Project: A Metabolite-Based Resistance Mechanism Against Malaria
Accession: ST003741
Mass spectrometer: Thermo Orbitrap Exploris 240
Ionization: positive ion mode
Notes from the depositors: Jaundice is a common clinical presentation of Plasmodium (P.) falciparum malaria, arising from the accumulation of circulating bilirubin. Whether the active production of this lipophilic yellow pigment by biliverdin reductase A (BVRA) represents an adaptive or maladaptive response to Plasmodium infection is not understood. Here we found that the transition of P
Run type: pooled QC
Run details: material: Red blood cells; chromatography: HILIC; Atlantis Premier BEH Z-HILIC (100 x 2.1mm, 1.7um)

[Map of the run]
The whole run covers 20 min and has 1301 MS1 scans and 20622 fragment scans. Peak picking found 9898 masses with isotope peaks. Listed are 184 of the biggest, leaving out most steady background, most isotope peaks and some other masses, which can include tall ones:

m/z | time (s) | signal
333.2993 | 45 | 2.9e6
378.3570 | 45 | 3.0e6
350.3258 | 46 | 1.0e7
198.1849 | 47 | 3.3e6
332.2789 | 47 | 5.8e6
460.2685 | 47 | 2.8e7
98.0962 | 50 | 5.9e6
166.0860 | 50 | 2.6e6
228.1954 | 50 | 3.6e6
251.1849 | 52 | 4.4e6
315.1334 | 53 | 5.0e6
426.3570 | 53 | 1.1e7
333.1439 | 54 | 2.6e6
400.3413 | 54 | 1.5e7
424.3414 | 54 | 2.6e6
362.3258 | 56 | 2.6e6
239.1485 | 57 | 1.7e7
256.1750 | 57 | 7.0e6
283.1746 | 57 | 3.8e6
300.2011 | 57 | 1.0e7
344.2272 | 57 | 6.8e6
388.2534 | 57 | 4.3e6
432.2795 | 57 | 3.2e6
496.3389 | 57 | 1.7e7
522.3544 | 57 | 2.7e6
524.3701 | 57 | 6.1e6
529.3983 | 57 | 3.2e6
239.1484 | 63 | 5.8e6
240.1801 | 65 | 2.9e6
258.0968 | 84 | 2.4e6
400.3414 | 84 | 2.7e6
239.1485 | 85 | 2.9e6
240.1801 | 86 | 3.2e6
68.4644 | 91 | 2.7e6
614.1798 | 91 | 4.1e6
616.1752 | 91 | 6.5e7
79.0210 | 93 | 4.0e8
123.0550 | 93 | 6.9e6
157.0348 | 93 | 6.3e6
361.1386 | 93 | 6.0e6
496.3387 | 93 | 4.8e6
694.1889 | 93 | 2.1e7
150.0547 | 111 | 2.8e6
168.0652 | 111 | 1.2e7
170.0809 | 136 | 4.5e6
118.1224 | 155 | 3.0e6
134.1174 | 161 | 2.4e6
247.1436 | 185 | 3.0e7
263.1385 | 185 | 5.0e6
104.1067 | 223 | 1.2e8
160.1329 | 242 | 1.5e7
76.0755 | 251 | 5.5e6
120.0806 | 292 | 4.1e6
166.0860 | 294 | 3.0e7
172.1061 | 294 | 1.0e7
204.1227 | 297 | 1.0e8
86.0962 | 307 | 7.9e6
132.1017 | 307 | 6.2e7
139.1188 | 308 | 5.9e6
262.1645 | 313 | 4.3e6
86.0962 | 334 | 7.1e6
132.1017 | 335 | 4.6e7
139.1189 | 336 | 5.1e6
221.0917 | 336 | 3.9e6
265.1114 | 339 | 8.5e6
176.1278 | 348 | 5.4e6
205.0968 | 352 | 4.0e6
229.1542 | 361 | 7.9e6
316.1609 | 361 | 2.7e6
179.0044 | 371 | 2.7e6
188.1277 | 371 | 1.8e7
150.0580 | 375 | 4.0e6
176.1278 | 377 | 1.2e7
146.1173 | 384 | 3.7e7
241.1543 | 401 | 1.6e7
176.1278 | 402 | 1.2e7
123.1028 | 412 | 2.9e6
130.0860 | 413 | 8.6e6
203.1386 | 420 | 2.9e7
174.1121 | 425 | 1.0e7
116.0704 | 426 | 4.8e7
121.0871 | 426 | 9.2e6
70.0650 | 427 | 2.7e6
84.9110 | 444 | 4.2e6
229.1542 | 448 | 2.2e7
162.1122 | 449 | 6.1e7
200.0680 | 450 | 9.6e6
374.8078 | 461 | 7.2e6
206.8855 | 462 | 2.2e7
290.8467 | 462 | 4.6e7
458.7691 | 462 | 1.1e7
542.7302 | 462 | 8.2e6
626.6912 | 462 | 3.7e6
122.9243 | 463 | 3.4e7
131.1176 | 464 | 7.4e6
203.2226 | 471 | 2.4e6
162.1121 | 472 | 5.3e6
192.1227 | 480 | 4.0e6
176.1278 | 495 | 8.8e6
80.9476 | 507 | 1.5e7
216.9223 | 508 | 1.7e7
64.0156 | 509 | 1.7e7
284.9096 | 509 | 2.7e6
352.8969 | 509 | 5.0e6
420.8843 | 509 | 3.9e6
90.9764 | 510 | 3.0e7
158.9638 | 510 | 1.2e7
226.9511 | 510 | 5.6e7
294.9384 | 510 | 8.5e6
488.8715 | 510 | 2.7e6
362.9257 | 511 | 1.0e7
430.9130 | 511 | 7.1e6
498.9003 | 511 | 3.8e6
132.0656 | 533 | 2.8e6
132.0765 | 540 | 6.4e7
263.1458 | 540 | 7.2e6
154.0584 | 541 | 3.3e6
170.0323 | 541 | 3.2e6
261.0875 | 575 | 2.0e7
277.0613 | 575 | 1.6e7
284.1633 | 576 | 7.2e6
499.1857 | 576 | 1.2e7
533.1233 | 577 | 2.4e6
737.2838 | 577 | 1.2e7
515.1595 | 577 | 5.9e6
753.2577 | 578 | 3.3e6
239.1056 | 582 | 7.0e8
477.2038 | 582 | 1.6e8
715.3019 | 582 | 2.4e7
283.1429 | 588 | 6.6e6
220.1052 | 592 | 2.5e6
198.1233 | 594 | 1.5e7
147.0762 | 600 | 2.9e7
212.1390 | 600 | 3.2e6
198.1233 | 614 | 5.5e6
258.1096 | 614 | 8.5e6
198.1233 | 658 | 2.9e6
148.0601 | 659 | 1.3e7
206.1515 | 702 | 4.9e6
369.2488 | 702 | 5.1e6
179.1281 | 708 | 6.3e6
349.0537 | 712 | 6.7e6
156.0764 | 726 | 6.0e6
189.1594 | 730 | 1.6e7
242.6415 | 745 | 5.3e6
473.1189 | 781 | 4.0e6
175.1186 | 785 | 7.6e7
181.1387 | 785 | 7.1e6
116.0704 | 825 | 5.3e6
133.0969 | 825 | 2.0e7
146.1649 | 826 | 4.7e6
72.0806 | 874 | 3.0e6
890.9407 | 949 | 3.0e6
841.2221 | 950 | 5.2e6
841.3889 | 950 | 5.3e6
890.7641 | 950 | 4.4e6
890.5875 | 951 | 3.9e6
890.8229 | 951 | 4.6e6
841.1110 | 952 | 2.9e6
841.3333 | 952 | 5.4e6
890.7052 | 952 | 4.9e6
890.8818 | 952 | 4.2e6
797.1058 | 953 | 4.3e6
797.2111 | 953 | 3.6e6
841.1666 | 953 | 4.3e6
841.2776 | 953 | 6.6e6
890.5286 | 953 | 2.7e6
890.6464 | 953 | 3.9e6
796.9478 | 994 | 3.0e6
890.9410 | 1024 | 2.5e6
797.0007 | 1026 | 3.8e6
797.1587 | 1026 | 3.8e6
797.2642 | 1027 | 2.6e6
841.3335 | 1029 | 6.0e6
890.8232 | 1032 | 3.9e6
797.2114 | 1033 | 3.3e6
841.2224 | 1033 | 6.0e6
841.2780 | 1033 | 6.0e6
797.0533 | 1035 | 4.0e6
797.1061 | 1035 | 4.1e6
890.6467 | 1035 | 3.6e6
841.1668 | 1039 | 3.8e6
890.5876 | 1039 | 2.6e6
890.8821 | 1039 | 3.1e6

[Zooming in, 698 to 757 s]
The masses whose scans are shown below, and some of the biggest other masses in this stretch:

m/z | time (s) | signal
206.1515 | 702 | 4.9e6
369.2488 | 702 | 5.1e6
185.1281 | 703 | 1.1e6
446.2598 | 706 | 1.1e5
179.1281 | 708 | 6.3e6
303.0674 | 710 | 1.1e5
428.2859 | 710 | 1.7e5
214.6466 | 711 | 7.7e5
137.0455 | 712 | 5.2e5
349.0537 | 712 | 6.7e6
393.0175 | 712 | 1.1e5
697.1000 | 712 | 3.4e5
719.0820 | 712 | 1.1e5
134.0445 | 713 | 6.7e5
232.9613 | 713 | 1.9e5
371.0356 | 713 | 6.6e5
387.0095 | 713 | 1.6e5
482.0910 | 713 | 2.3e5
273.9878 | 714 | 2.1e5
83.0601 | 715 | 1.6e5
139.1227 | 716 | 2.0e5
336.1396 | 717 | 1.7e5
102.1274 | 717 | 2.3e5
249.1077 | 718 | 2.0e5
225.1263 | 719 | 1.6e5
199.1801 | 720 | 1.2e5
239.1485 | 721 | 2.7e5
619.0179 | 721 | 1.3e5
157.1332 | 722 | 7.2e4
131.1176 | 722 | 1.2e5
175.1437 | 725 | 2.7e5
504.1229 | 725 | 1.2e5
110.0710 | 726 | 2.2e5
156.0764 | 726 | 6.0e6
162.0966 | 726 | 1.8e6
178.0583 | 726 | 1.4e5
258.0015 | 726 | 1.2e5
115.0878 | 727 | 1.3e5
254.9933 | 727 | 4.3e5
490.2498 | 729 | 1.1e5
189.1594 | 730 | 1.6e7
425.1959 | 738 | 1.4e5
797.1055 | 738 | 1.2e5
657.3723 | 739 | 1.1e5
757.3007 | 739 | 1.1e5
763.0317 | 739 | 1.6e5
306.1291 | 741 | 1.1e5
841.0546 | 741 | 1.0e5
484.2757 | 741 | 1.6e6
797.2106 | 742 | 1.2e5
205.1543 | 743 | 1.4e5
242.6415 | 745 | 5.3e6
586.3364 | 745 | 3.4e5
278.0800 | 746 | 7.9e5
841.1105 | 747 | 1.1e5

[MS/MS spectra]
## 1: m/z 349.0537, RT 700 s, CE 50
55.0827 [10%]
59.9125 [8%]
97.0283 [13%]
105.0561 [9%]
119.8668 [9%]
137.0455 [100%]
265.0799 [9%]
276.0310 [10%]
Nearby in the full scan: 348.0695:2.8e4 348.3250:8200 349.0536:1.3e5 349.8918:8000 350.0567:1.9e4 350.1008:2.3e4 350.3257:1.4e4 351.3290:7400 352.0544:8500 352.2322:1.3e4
[M+H]+ of C10H13N4O8P; best candidate, uncertain: Inosine-5'-monophosphate, O=c1nc[nH]c2c1ncn2C1OC(COP(=O)(O)O)C(O)C1O. (p = 0.61). Class: Purine nucleotides.
Peak formulas, by exact mass:
  137.0455 C5H5N4O+
  97.0283 C5H5O2+
Structure candidates for C10H13N4O8P [M+H]+, most likely first:
  Inosine-5'-monophosphate, O=c1nc[nH]c2c1ncn2C1OC(COP(=O)(O)O)C(O)C1O (0.61)
  O=P(O)(O)OCC1OC(n2cnc3nc(O)ncc32)C(O)C1O (0.06)
  Inosine 2'-phosphate, O=c1nc[nH]c2c1ncn2C1OC(CO)C(O)C1OP(=O)(O)O (0.04)
  other (0.29)

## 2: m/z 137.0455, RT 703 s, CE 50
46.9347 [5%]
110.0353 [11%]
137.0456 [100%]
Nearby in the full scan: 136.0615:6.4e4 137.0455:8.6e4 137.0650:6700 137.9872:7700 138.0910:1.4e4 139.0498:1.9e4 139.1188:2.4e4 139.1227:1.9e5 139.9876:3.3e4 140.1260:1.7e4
Elutes with scan 1, which has this ion among its fragments, so it may be a piece formed before the scan. Without that clue: [M+H]+ of C5H4N4O; best candidate, uncertain: Allopurinol, Oc1ncnc2n[nH]cc12. This scan alone may not settle the call. (p = 0.59).
Peak formulas, by exact mass:
  137.0456 C5H5N4O+ (precursor)
  110.0353 C4H4N3O+ (HCN lost)
Structure candidates for C5H4N4O [M+H]+, most likely first:
  Allopurinol, Oc1ncnc2n[nH]cc12 (0.59)
  Hypoxanthine, Oc1ncnc2nc[nH]c12 (0.09)
  8H-purin-2-ol, Oc1ncc2c(n1)=NCN=2 (0.05)
  other (0.27)

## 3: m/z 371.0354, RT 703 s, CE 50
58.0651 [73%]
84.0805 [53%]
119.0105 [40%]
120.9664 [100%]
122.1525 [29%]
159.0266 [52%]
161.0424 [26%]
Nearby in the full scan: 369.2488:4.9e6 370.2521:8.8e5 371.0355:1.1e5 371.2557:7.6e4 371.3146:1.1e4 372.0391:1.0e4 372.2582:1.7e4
Elutes with scan 1, and the two masses fit one molecule, C10H13N4O8P, as [M+H]+ there and [M+Na]+ here. [M+Na]+ of C10H13N4O8P; best candidate, uncertain: Inosine-5'-monophosphate, O=c1nc[nH]c2c1ncn2C1OC(COP(=O)(O)O)C(O)C1O. (p = 0.51).
Peak formulas, by exact mass:
  119.0105 C5H4NaO2+
  84.0805 C5H10N+
  58.0651 C3H8N+
Structure candidates for C10H13N4O8P [M+Na]+, most likely first:
  Inosine-5'-monophosphate, O=c1nc[nH]c2c1ncn2C1OC(COP(=O)(O)O)C(O)C1O (0.51)
  Inosine 2'-phosphate, O=c1nc[nH]c2c1ncn2C1OC(CO)C(O)C1OP(=O)(O)O (0.06)
  O=P(O)(O)OCC1OC(Oc2ncnc3nc[nH]c23)C(O)C1O (0.04)
  inosine 3'-monophosphate, O=P(O)(O)OC1C(CO)OC(n2cnc3c(O)ncnc32)C1O (0.03)
  other (0.36)

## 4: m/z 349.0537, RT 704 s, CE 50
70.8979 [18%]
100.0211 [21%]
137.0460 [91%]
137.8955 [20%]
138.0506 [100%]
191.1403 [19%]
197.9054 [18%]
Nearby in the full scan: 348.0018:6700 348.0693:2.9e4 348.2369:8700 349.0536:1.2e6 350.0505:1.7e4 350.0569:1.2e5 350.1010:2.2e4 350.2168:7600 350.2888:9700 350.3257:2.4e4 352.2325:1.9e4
Tentatively Inosine-5'-monophosphate, O=c1nc[nH]c2c1ncn2C1OC(COP(=O)(O)O)C(O)C1O or a related isomer (C10H13N4O8P, [M+H]+). (p = 0.68).
Peak formulas, by exact mass:
  137.0460 C5H5N4O+
Structure candidates for C10H13N4O8P [M+H]+, most likely first:
  Inosine-5'-monophosphate, O=c1nc[nH]c2c1ncn2C1OC(COP(=O)(O)O)C(O)C1O (0.29)
  Inosine 2'-phosphate, O=c1nc[nH]c2c1ncn2C1OC(CO)C(O)C1OP(=O)(O)O (0.05)
  inosine 3'-monophosphate, O=P(O)(O)OC1C(CO)OC(n2cnc3c(O)ncnc32)C1O (0.03)
  O=P(O)(O)OCC1OC(Oc2ncnc3nc[nH]c23)C(O)C1O (0.03)
  other (0.60)

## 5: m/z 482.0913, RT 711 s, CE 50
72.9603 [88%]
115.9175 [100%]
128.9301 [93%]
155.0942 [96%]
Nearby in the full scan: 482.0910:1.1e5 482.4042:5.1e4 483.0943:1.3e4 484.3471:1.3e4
Reads as inorganic or metal-containing ion. (p = 0.65)

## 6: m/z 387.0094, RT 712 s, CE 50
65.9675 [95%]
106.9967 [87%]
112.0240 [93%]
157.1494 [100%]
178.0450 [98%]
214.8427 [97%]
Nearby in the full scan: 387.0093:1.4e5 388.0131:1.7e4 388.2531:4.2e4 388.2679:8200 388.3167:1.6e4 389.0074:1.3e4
This mass peaks at the same time as that of scan 1, and the two masses fit one molecule, C10H13N4O8P, as [M+H]+ there and [M+K]+ here. That would make the ion C10H13KN4O8P+.

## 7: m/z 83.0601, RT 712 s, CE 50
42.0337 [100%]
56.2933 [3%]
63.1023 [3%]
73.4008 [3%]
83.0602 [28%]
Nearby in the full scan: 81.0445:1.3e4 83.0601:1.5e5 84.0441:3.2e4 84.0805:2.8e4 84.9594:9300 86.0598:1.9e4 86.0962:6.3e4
Composition C4H7N2+; not identified further. This scan alone may not settle the call. (p = 0.98).
Peak formulas, by exact mass:
  83.0602 C4H7N2+ (precursor)
  42.0337 C2H4N+ (C2H3N lost)

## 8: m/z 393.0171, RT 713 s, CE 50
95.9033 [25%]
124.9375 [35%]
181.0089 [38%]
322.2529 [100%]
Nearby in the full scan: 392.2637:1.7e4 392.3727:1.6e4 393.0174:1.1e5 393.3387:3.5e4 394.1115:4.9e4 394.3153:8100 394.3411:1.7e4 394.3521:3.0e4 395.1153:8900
This mass peaks at the same time as that of scan 1, and together they fit one molecule, C10H13N4O8P, as [M+H]+ there and [M+2Na-H]+ here. From this scan alone: Reads as inorganic or metal-containing ion. This scan alone may not settle the call. (p = 0.78)

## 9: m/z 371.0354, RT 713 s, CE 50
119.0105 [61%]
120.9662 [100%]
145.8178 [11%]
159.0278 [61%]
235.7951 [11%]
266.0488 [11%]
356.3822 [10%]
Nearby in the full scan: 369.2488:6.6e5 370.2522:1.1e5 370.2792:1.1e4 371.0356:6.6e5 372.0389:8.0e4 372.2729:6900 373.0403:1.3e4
This mass peaks at the same time as that of scan 1, and the two masses fit one molecule, C10H13N4O8P, as [M+H]+ there and [M+Na]+ here. That would make the ion C10H13N4NaO8P+.

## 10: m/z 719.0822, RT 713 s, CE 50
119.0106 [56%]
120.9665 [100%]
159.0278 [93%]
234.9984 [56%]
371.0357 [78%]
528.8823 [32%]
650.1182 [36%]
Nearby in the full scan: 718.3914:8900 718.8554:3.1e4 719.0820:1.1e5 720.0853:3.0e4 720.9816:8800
This mass peaks at the same time as that of scan 1, and together they fit one molecule, C10H13N4O8P, as [M+H]+ there and [2M+Na]+ here. That would make the ion C20H26N8NaO16P2+.

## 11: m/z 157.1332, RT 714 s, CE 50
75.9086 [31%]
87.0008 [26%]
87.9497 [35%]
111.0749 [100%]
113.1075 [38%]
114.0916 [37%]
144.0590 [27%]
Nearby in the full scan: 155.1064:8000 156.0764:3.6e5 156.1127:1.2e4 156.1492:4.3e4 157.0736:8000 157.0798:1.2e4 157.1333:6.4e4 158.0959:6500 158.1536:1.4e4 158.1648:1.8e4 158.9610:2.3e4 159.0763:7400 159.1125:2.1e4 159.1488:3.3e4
Composition C8H17N2O+; not identified further. This scan alone may not settle the call. Much of the strong signal is not assigned to this ion.

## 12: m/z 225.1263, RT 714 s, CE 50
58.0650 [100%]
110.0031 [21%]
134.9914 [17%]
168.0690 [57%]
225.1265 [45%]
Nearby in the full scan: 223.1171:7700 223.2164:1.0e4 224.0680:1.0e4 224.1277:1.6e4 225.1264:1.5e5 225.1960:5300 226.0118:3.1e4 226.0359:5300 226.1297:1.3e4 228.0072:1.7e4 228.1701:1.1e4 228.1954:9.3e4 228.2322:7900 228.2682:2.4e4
Ion formula probably C8H21N2O3S+. (p = 0.67).
Peak formulas, by exact mass:
  225.1265 C8H21N2O3S+ (precursor)
  168.0690 C5H14NO3S+ (C3H7N lost)
  58.0650 C3H8N+

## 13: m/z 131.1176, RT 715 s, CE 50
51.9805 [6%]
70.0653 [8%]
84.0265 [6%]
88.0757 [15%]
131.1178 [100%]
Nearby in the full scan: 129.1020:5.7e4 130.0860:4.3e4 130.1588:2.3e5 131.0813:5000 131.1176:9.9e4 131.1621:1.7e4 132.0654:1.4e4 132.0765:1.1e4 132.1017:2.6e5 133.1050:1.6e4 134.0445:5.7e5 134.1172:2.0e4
[M+H]+ of C6H14N2O; best candidate, uncertain: 1-Piperazineethanol, OCCN1CCNCC1. (p = 0.52).
Peak formulas, by exact mass:
  131.1178 C6H15N2O+ (precursor)
  88.0757 C4H10NO+ (C2H5N lost)
  70.0653 C4H8N+ (C2H7NO lost)
Structure candidates for C6H14N2O [M+H]+, most likely first:
  1-Piperazineethanol, OCCN1CCNCC1 (0.52)
  other (0.48)

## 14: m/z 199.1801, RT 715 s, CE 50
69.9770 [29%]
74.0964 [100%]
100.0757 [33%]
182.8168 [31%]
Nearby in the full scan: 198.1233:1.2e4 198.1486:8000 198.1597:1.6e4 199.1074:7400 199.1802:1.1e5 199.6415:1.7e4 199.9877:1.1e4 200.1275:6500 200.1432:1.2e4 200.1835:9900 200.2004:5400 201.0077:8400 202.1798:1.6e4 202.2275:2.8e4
Ion C11H23N2O+, likely [M+H]+ of C11H22N2O; structure open. (p = 0.81). Class: Organic carbonic acids and derivatives.
Peak formulas, by exact mass:
  100.0757 C5H10NO+ (C6H13N lost)
  74.0964 C4H12N+
Structure candidates for C11H22N2O [M+H]+, most likely first:
  3-cyclohexyl-1,1-diethylurea, CCN(CC)C(=O)NC1CCCCC1 (0.37)
  other (0.63)

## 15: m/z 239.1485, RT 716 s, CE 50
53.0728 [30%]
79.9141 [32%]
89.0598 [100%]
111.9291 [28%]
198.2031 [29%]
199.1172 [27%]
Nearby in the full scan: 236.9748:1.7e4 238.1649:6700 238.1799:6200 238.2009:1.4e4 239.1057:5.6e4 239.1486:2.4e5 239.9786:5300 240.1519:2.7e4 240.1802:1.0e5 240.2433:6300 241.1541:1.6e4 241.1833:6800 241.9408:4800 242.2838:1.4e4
Ion formula probably C10H23O6+.

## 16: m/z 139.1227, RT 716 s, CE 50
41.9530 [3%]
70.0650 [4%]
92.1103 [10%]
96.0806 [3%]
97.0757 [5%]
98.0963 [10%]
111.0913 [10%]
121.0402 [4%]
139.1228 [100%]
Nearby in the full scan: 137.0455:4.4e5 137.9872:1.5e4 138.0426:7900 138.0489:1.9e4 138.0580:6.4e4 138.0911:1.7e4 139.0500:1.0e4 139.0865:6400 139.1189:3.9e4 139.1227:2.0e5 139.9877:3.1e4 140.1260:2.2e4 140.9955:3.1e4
Composition C8H15N2+; not identified further. (p = 0.99).
Peak formulas, by exact mass:
  139.1228 C8H15N2+ (precursor)
  111.0913 C6H11N2+ (C2H4 lost)
  98.0963 C6H12N+ (C2H3N lost)
  97.0757 C5H9N2+ (C3H6 lost)
  96.0806 C6H10N+ (C2H5N lost)
  70.0650 C4H8N+ (C4H7N lost)

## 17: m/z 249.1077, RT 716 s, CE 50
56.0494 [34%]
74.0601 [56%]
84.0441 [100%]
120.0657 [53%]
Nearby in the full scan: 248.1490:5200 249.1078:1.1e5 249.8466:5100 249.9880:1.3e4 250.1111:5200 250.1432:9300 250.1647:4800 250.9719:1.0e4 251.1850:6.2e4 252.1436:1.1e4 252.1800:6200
Ion C9H17N2O6+, likely [M+H]+ of C9H16N2O6; structure open. (p = 1.00). Class: Carboxylic acids and derivatives.
Peak formulas, by exact mass:
  120.0657 C4H10NO3+
  84.0441 C4H6NO+
  74.0601 C3H8NO+
  56.0494 C3H6N+
Structure candidates for C9H16N2O6 [M+H]+, most likely first:
  gamma-glutamylthreonine, CC(O)C(NC(=O)CCC(N)C(=O)O)C(=O)O (0.10)
  Glu-Thr, CC(O)C(NC(=O)C(N)CCC(=O)O)C(=O)O (0.08)
  other (0.82)

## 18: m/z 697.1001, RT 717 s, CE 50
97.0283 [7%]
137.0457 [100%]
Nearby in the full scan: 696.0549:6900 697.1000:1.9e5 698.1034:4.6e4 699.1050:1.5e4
This mass peaks at the same time as that of scan 1, and the two masses fit one molecule, C10H13N4O8P, as [M+H]+ there and [2M+H]+ here. So this ion is probably C20H27N8O16P2+.
Peak formulas, by exact mass:
  137.0457 C5H5N4O+
  97.0283 C5H5O2+

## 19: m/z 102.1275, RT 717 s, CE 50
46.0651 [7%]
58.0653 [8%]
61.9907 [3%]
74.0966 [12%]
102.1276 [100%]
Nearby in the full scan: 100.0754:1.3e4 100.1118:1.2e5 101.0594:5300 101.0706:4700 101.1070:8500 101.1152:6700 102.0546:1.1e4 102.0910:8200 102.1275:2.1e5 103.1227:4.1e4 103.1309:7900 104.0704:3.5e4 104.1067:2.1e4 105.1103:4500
[M+H]+ of C6H15N, probably Triethylamine, CCN(CC)CC. (p = 0.71). Class: Organonitrogen compounds.
Peak formulas, by exact mass:
  102.1276 C6H16N+ (precursor)
  74.0966 C4H12N+ (C2H4 lost)
  58.0653 C3H8N+ (C3H8 lost)
  46.0651 C2H8N+ (C4H8 lost)
Structure candidates for C6H15N [M+H]+, most likely first:
  Triethylamine, CCN(CC)CC (0.71)
  other (0.29)

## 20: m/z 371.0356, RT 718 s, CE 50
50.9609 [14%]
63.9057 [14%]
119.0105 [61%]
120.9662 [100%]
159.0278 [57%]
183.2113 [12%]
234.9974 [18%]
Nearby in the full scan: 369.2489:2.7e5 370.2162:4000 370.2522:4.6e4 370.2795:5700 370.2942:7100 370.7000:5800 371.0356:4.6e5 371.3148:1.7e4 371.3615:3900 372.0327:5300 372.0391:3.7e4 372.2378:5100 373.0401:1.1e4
This mass peaks at the same time as that of scan 1, and together they fit one molecule, C10H13N4O8P, as [M+H]+ there and [M+Na]+ here. [M+Na]+ of C10H13N4O8P, probably Inosine-5'-monophosphate, O=c1nc[nH]c2c1ncn2C1OC(COP(=O)(O)O)C(O)C1O. Much of the strong signal is not assigned to this ion.

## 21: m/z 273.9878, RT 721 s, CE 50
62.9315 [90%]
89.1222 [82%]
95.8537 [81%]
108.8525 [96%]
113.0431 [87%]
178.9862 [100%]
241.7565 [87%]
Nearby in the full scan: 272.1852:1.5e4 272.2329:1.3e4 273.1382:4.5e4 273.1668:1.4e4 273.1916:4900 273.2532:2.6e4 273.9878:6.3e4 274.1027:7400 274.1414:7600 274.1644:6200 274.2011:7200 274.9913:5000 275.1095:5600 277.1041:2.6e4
Reads as inorganic or metal-containing ion. (p = 0.65)

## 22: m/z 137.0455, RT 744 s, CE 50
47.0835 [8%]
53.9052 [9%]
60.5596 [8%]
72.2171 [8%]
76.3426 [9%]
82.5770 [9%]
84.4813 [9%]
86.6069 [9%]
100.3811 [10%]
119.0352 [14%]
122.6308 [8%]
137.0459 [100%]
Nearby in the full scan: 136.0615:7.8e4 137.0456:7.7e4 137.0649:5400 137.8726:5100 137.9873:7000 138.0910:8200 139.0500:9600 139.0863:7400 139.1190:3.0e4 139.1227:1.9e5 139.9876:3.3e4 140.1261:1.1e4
This mass peaks at the same time as that of scan 1, whose fragments include this mass, so it may be a piece formed before the scan. Without that clue: Composition C5H5N4O+; not identified further. This scan alone may not settle the call.

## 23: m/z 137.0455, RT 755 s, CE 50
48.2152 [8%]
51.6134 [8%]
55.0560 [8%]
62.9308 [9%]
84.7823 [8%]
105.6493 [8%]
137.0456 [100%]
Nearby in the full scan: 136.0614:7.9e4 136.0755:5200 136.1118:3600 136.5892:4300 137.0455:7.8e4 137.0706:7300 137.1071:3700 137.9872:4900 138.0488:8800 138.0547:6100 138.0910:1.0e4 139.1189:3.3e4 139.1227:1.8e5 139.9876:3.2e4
This mass peaks at the same time as that of scan 1, which has this ion among its fragments, so it may be a piece broken off in the ion source. From this scan alone: Ion formula probably C5H5N4O+. This scan alone may not settle the call.

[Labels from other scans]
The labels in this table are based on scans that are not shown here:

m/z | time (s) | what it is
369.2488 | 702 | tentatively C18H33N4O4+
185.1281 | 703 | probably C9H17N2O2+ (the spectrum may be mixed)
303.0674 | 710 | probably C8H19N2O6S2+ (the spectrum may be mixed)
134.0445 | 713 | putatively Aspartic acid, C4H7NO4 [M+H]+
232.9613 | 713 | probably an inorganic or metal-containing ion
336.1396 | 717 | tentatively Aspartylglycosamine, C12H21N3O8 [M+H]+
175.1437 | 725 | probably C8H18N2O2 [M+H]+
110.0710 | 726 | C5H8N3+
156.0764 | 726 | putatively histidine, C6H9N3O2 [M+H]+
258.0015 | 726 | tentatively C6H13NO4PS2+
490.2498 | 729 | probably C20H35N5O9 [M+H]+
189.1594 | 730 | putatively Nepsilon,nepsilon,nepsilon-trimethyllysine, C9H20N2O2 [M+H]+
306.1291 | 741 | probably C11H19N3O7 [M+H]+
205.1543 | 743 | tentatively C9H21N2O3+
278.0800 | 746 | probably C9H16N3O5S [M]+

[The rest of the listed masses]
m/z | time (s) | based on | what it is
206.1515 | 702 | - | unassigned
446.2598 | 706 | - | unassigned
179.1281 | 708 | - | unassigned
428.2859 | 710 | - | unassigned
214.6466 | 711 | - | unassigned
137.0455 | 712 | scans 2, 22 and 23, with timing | tentatively Allopurinol, C5H4N4O [M+H]+, though it may just be an in-source fragment of the molecule that gives 697.1000 (C20H27N8O16P2+)
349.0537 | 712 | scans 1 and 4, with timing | probably [M+H]+ of the molecule that gives 371.0356 (likely Inosine-5'-monophosphate)
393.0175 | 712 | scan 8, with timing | probably [M+2Na-H]+ of the molecule that gives 371.0356 (likely Inosine-5'-monophosphate)
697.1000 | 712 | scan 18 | probably C20H27N8O16P2+
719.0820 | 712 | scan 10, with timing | probably [2M+Na]+ of the molecule that gives 371.0356 (likely Inosine-5'-monophosphate)
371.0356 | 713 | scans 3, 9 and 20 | likely Inosine-5'-monophosphate, C10H13N4O8P [M+Na]+ (the spectrum may be mixed)
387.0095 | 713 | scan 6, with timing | probably [M+K]+ of the molecule that gives 371.0356 (likely Inosine-5'-monophosphate)
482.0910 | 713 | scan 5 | probably an inorganic or metal-containing ion
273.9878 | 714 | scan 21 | probably an inorganic or metal-containing ion
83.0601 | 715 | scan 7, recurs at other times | probably C4H7N2+ (perhaps background, or a peak's tail)
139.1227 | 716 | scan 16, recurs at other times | C8H15N2+ (perhaps background, or a peak's tail)
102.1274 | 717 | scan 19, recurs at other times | likely Triethylamine, C6H15N [M+H]+, usually a lab contaminant (perhaps background, or a peak's tail)
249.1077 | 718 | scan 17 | probably C9H16N2O6 [M+H]+
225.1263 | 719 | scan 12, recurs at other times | tentatively C8H21N2O3S+ (perhaps background, or a peak's tail)
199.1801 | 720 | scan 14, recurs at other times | probably C11H22N2O [M+H]+ (perhaps background, or a peak's tail)
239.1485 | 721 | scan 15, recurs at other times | tentatively C10H23O6+ (perhaps background, or a peak's tail)
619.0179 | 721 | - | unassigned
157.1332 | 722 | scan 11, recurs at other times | probably C8H17N2O+ (the spectrum may be mixed) (perhaps background, or a peak's tail)
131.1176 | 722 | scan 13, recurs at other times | tentatively 1-Piperazineethanol, C6H14N2O [M+H]+, usually a lab contaminant (perhaps background, or a peak's tail)
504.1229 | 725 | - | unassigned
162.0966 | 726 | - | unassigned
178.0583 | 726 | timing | probably [M+Na]+ of the molecule that gives 156.0764 (putatively histidine)
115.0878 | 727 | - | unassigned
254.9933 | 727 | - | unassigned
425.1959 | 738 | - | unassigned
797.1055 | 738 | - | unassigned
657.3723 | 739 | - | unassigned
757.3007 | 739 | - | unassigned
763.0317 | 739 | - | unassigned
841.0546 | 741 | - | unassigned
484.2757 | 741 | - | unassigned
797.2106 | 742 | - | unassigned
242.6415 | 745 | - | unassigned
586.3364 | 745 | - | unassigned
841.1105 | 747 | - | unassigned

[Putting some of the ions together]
- At 713 s, 5 masses probably come from one molecule, likely Inosine-5'-monophosphate (C10H13N4O8P): 371.0356 [M+Na]+, 349.0537 [M+H]+, 387.0095 [M+K]+, 393.0175 [M+2Na-H]+ and 719.0820 [2M+Na]+.
- At 726 s, 2 masses probably come from one molecule, putatively histidine (C6H9N3O2): 156.0764 [M+H]+ and 178.0583 [M+Na]+.